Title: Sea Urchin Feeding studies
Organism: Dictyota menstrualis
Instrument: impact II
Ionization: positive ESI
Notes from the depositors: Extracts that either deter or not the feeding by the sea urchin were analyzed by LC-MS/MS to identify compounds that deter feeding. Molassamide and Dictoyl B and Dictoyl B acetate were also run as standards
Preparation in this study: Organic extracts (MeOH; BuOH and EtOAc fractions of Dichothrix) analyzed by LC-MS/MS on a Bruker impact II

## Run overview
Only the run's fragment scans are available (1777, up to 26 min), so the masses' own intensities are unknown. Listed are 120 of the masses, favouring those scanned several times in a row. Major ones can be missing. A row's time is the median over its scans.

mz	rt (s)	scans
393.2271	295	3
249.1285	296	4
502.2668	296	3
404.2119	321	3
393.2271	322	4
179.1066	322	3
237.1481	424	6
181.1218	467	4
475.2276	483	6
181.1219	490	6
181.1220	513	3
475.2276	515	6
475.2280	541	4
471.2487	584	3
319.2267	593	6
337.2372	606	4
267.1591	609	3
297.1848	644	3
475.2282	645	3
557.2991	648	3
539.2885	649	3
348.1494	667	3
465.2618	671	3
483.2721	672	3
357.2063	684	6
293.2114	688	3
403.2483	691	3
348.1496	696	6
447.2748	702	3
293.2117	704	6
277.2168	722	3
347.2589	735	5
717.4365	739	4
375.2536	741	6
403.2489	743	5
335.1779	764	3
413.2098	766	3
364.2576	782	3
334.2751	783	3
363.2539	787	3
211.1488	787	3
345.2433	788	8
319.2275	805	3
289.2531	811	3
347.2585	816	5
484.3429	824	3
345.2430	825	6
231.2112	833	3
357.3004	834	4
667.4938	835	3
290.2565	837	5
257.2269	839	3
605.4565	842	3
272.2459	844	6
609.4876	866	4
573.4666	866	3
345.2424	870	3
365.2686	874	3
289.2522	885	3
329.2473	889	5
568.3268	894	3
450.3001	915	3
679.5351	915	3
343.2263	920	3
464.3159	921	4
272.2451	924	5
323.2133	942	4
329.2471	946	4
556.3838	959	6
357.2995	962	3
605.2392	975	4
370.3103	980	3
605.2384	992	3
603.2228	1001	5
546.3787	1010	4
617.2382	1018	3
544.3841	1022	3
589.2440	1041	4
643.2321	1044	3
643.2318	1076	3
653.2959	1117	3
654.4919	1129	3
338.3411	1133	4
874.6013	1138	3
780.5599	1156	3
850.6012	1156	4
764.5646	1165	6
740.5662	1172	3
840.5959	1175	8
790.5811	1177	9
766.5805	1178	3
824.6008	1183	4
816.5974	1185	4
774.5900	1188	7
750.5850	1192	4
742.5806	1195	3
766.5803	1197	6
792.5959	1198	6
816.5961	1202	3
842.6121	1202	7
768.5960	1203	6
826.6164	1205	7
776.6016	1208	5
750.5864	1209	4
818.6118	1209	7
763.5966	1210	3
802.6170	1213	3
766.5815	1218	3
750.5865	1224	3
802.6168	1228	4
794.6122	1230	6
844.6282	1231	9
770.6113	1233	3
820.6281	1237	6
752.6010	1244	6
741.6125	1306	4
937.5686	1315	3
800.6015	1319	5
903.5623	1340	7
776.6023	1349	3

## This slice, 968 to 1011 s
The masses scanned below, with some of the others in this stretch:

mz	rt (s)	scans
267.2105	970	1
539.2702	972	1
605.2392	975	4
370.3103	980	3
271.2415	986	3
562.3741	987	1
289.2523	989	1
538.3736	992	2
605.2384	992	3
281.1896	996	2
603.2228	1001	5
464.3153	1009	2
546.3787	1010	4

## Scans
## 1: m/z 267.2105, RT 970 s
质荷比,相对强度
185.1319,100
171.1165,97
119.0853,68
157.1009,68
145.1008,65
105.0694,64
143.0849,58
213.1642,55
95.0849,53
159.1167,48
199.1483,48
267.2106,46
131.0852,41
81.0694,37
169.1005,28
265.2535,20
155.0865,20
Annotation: Composition C20H27+; not identified further. (p = 1.00).
Annotated peaks: 81.0694: C6H9+; 95.0849: C7H11+; 105.0694: C8H9+; 119.0853: C9H11+; 143.0849: C11H11+; 199.1483: C15H19+; 213.1642: C16H21+; 267.2106: precursor

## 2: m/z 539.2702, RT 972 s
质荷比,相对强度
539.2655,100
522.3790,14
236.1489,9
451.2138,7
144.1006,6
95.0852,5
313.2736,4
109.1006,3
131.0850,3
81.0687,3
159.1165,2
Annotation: Small ions: 109.1006 C8H13+, 95.0852 C7H11+.

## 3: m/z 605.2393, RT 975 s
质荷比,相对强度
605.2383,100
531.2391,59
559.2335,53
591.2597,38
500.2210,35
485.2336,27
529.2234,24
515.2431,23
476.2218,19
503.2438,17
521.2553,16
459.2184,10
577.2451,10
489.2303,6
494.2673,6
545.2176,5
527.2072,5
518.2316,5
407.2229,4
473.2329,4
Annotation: C35H33N4O6+; most likely C35H32N4O6 as [M+H]+. No structure assigned. (p = 0.74). Likely class: Tetrapyrroles and derivatives. This scan alone may not settle the call.
Annotated peaks: 407.2229: C27H27N4+; 476.2218: C32H30NO3+; 500.2210: C34H30NO3+; 503.2438: C32H31N4O2+; 515.2431: C33H31N4O2+; 518.2316: C34H32NO4+; 521.2553: C32H33N4O3+; 527.2072: C33H27N4O3+; 529.2234: C33H29N4O3+; 531.2391: C33H31N4O3+; 545.2176: C33H29N4O4+; 559.2335: C34H31N4O4+; 577.2451: C34H33N4O5+; 605.2383: precursor
Chance of each structure for C35H32N4O6 [M+H]+: C=Cc1c(C)c2cc3nc(c4c5[nH]c(cc6nc(cc1[nH]2)C(C)=C6CC)c(C)c5C(=O)C4(O)C(=O)OC)C(C=CC(=O)O)=C3C: 27%; not listed: 73%

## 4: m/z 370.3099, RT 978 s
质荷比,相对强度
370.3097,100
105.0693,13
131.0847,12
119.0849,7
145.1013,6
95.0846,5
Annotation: Composition C25H40NO+; not identified further. (p = 0.99).
Annotated peaks: 95.0846: C7H11+; 105.0693: C8H9+; 119.0849: C9H11+; 370.3097: precursor

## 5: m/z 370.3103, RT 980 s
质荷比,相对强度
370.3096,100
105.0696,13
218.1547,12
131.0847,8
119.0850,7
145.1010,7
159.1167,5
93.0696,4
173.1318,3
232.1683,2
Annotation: Composition C25H40NO+; not identified further. (p = 0.98).
Annotated peaks: 93.0696: C7H9+; 105.0696: C8H9+; 119.0850: C9H11+; 173.1318: C13H17+; 232.1683: C15H22NO+; 370.3096: precursor

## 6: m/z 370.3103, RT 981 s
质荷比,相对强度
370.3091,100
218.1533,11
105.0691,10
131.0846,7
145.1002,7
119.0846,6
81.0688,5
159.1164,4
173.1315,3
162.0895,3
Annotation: Composition C25H40NO+; not identified further. (p = 0.98).
Annotated peaks: 81.0688: C6H9+; 105.0691: C8H9+; 119.0846: C9H11+; 173.1315: C13H17+; 218.1533: C14H20NO+; 370.3091: precursor

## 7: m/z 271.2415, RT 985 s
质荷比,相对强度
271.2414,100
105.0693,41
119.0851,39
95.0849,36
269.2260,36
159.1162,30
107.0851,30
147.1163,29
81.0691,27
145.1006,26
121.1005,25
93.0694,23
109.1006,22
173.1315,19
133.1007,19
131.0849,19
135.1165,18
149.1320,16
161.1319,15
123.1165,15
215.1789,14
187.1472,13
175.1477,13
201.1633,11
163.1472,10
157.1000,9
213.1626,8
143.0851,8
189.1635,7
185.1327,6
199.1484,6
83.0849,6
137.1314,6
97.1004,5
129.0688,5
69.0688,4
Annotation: Composition C20H31+; not identified further. (p = 1.00).
Annotated peaks: 69.0688: C5H9+; 81.0691: C6H9+; 83.0849: C6H11+; 93.0694: C7H9+; 95.0849: C7H11+; 97.1004: C7H13+; 105.0693: C8H9+; 107.0851: C8H11+; 109.1006: C8H13+; 119.0851: C9H11+; 123.1165: C9H15+; 129.0688: C10H9+; 135.1165: C10H15+; 137.1314: C10H17+; 143.0851: C11H11+; 149.1320: C11H17+; 161.1319: C12H17+; 163.1472: C12H19+; 173.1315: C13H17+; 175.1477: C13H19+; 187.1472: C14H19+; 189.1635: C14H21+; 199.1484: C15H19+; 201.1633: C15H21+; 213.1626: C16H21+; 215.1789: C16H23+; 271.2414: precursor

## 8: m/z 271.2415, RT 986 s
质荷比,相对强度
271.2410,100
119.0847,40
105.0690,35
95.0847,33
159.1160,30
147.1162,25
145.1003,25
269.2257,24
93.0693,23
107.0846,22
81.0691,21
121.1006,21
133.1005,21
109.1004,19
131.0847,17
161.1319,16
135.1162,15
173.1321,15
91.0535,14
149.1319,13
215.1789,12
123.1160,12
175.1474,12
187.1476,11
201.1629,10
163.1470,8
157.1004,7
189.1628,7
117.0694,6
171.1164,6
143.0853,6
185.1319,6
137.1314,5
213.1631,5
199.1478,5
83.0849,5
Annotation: Composition C20H31+; not identified further. (p = 1.00).
Annotated peaks: 81.0691: C6H9+; 83.0849: C6H11+; 91.0535: C7H7+; 93.0693: C7H9+; 95.0847: C7H11+; 105.0690: C8H9+; 107.0846: C8H11+; 109.1004: C8H13+; 117.0694: C9H9+; 119.0847: C9H11+; 123.1160: C9H15+; 135.1162: C10H15+; 137.1314: C10H17+; 143.0853: C11H11+; 149.1319: C11H17+; 161.1319: C12H17+; 163.1470: C12H19+; 173.1321: C13H17+; 175.1474: C13H19+; 187.1476: C14H19+; 189.1628: C14H21+; 199.1478: C15H19+; 201.1629: C15H21+; 213.1631: C16H21+; 215.1789: C16H23+; 271.2410: precursor

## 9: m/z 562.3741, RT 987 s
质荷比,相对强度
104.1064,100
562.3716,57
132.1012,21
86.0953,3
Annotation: [M+H]+ of C32H51NO7; probably LDGCC 22:6, CCC=CCC=CCC=CCC=CCC=CCC=CCCC(=O)OCC(O)COC(OCC[N+](C)(C)C)C(=O)[O-] or a near isomer. (p = 0.85). Likely class: Glycerolipids.
Annotated peaks: 104.1064: C5H14NO+; 132.1012: C6H14NO2+; 562.3716: precursor
Chance of each structure for C32H51NO7 [M+H]+: LDGCC 22:6, CCC=CCC=CCC=CCC=CCC=CCC=CCCC(=O)OCC(O)COC(OCC[N+](C)(C)C)C(=O)[O-]: 33%; CCC=CCC=CCC=CCC=CCC=CCC=CCCC(=O)OC(CO)COC(OCC[N+](C)(C)C)C(=O)[O-] (in silico): 3%; not listed: 64%

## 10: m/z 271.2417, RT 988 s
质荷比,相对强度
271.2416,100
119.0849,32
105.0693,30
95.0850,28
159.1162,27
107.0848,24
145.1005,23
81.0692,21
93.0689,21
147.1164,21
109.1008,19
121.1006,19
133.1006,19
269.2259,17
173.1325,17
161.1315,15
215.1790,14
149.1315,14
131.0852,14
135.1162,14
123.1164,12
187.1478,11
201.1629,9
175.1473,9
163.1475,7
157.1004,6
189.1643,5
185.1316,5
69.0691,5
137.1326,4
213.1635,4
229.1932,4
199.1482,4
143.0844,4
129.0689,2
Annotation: Composition C20H31+; not identified further. (p = 1.00).
Annotated peaks: 69.0691: C5H9+; 81.0692: C6H9+; 93.0689: C7H9+; 95.0850: C7H11+; 105.0693: C8H9+; 107.0848: C8H11+; 109.1008: C8H13+; 119.0849: C9H11+; 123.1164: C9H15+; 129.0689: C10H9+; 135.1162: C10H15+; 137.1326: C10H17+; 143.0844: C11H11+; 149.1315: C11H17+; 161.1315: C12H17+; 163.1475: C12H19+; 173.1325: C13H17+; 175.1473: C13H19+; 187.1478: C14H19+; 189.1643: C14H21+; 199.1482: C15H19+; 201.1629: C15H21+; 213.1635: C16H21+; 215.1790: C16H23+; 271.2416: precursor

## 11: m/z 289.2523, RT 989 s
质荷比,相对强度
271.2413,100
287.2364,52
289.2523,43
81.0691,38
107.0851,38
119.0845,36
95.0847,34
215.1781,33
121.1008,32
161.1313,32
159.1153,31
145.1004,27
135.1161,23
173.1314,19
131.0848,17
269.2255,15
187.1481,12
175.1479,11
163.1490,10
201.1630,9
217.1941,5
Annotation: Composition C20H33O+; not identified further. (p = 1.00).
Annotated peaks: 81.0691: C6H9+; 95.0847: C7H11+; 107.0851: C8H11+; 119.0845: C9H11+; 135.1161: C10H15+; 161.1313: C12H17+; 173.1314: C13H17+; 175.1479: C13H19+; 187.1481: C14H19+; 201.1630: C15H21+; 215.1781: C16H23+; 217.1941: C16H25+; 271.2413: C20H31+; 289.2523: precursor

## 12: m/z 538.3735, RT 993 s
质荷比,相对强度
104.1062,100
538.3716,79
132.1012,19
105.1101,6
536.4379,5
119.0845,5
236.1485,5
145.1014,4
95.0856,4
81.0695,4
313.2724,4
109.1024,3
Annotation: [M+H]+ of C30H51NO7; probably LDGCC 20:4, CCC=CCC=CCC=CCC=CCCCCCCC(=O)OCC(O)COC(OCC[N+](C)(C)C)C(=O)[O-] or a near isomer. (p = 0.80).
Annotated peaks: 81.0695: C6H9+; 95.0856: C7H11+; 104.1062: C5H14NO+; 119.0845: C9H11+; 132.1012: C6H14NO2+; 236.1485: C10H22NO5+; 313.2724: C19H37O3+; 538.3716: precursor
Chance of each structure for C30H51NO7 [M+H]+: LDGCC 20:4, CCC=CCC=CCC=CCC=CCCCCCCC(=O)OCC(O)COC(OCC[N+](C)(C)C)C(=O)[O-]: 35%; not listed: 65%

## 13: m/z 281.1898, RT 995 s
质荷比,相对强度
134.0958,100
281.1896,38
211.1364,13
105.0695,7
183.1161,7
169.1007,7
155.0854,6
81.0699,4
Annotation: Small ions: 155.0854 C12H11+, 105.0695 C8H9+.

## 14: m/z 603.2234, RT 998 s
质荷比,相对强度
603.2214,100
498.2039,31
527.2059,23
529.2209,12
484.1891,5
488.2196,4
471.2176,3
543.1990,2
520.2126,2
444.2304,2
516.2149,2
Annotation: Ranked ion formulas (unconfirmed): C34H35O10+, score 0.26. Mass differences fit C2H2O3 to 529.2209.

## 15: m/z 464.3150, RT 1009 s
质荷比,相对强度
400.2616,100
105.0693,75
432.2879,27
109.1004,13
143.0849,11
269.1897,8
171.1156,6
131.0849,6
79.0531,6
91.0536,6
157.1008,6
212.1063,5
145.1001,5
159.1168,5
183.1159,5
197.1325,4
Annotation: C30H42NO3+; most likely C30H41NO3 as [M+H]+. No structure assigned. (p = 0.71).
Annotated peaks: 79.0531: C6H7+; 91.0536: C7H7+; 105.0693: C8H9+; 109.1004: C8H13+; 143.0849: C11H11+; 197.1325: C15H17+; 212.1063: C14H14NO+; 269.1897: C19H25O+; 400.2616: C28H34NO+; 432.2879: C29H38NO2+

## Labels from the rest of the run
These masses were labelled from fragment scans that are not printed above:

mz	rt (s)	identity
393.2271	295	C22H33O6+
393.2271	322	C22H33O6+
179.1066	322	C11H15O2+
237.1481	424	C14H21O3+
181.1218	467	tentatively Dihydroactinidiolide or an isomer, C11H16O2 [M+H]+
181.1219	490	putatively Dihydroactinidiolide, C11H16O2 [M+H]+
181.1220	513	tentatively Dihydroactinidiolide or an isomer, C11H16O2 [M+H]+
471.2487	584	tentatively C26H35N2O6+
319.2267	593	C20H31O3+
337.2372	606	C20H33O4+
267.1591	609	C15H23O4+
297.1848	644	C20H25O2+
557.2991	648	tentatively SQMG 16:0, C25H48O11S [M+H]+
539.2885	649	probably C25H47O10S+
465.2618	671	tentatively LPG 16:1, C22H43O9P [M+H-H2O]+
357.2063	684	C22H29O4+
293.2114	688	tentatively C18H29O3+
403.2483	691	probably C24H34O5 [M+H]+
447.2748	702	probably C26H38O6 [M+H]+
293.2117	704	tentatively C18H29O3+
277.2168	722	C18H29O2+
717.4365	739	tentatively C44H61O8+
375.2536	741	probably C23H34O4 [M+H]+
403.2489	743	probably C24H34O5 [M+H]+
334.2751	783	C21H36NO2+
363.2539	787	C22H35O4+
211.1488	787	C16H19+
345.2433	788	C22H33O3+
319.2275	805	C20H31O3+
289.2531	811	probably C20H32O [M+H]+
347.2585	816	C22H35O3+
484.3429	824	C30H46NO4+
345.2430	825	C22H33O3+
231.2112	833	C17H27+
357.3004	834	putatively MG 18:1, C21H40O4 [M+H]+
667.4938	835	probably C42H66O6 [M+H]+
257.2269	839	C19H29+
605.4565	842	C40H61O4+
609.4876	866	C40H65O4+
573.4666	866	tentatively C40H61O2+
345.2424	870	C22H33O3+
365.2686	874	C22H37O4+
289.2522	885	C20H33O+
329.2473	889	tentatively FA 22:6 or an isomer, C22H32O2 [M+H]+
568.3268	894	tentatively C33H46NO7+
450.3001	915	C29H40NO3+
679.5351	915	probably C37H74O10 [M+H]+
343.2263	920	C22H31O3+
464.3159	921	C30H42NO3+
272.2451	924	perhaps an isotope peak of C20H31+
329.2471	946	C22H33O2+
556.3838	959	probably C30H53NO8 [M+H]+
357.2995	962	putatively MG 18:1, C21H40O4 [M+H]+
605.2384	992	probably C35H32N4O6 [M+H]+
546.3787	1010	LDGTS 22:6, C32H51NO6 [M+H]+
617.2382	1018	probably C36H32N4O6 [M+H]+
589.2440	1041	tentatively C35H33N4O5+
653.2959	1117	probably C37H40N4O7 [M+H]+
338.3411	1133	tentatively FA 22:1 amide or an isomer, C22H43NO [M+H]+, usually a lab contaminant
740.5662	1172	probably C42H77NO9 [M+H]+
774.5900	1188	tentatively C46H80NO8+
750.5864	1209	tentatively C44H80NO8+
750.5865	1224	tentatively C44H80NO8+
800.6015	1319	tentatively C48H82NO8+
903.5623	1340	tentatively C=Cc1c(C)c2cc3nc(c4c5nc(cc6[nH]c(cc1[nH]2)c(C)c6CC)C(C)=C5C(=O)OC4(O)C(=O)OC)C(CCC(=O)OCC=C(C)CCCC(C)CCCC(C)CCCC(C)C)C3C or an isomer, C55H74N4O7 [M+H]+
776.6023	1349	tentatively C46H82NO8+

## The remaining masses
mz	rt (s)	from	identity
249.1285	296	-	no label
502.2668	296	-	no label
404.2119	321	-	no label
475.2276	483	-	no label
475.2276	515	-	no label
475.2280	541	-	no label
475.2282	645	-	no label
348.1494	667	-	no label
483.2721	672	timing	probably [M+H]+ of the molecule that gives 465.2618 (tentatively LPG 16:1)
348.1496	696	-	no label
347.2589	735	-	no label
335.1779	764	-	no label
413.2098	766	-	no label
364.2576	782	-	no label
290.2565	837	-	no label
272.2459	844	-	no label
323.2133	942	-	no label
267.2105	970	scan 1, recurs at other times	C20H27+ (perhaps background, or a peak's tail)
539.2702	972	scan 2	no label
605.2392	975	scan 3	probably C35H32N4O6 [M+H]+
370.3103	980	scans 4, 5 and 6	C25H40NO+
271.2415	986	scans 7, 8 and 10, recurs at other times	C20H31+ (perhaps background, or a peak's tail)
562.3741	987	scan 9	likely LDGCC 22:6 or an isomer, C32H51NO7 [M+H]+
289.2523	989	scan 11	C20H33O+
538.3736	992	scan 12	likely LDGCC 20:4 or an isomer, C30H51NO7 [M+H]+
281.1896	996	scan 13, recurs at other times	no label (perhaps background, or a peak's tail)
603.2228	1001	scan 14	no label
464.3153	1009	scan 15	probably C30H41NO3 [M+H]+
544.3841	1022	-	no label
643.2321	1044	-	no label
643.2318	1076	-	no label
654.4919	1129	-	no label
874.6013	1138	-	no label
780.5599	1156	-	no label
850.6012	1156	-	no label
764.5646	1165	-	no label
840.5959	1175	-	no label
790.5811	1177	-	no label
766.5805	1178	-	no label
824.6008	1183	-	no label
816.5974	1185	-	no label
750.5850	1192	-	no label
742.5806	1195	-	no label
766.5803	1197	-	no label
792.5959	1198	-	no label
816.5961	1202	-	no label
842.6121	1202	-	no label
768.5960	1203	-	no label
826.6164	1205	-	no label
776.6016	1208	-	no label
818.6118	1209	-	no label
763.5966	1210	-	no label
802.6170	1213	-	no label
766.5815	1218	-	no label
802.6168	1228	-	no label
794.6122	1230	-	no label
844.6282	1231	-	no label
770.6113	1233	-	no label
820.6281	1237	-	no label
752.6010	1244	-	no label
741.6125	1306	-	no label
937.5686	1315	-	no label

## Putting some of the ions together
- At 671 s, 2 masses probably come from one molecule, tentatively LPG 16:1 (C22H43O9P): 465.2618 [M+H-H2O]+ and 483.2721 [M+H]+.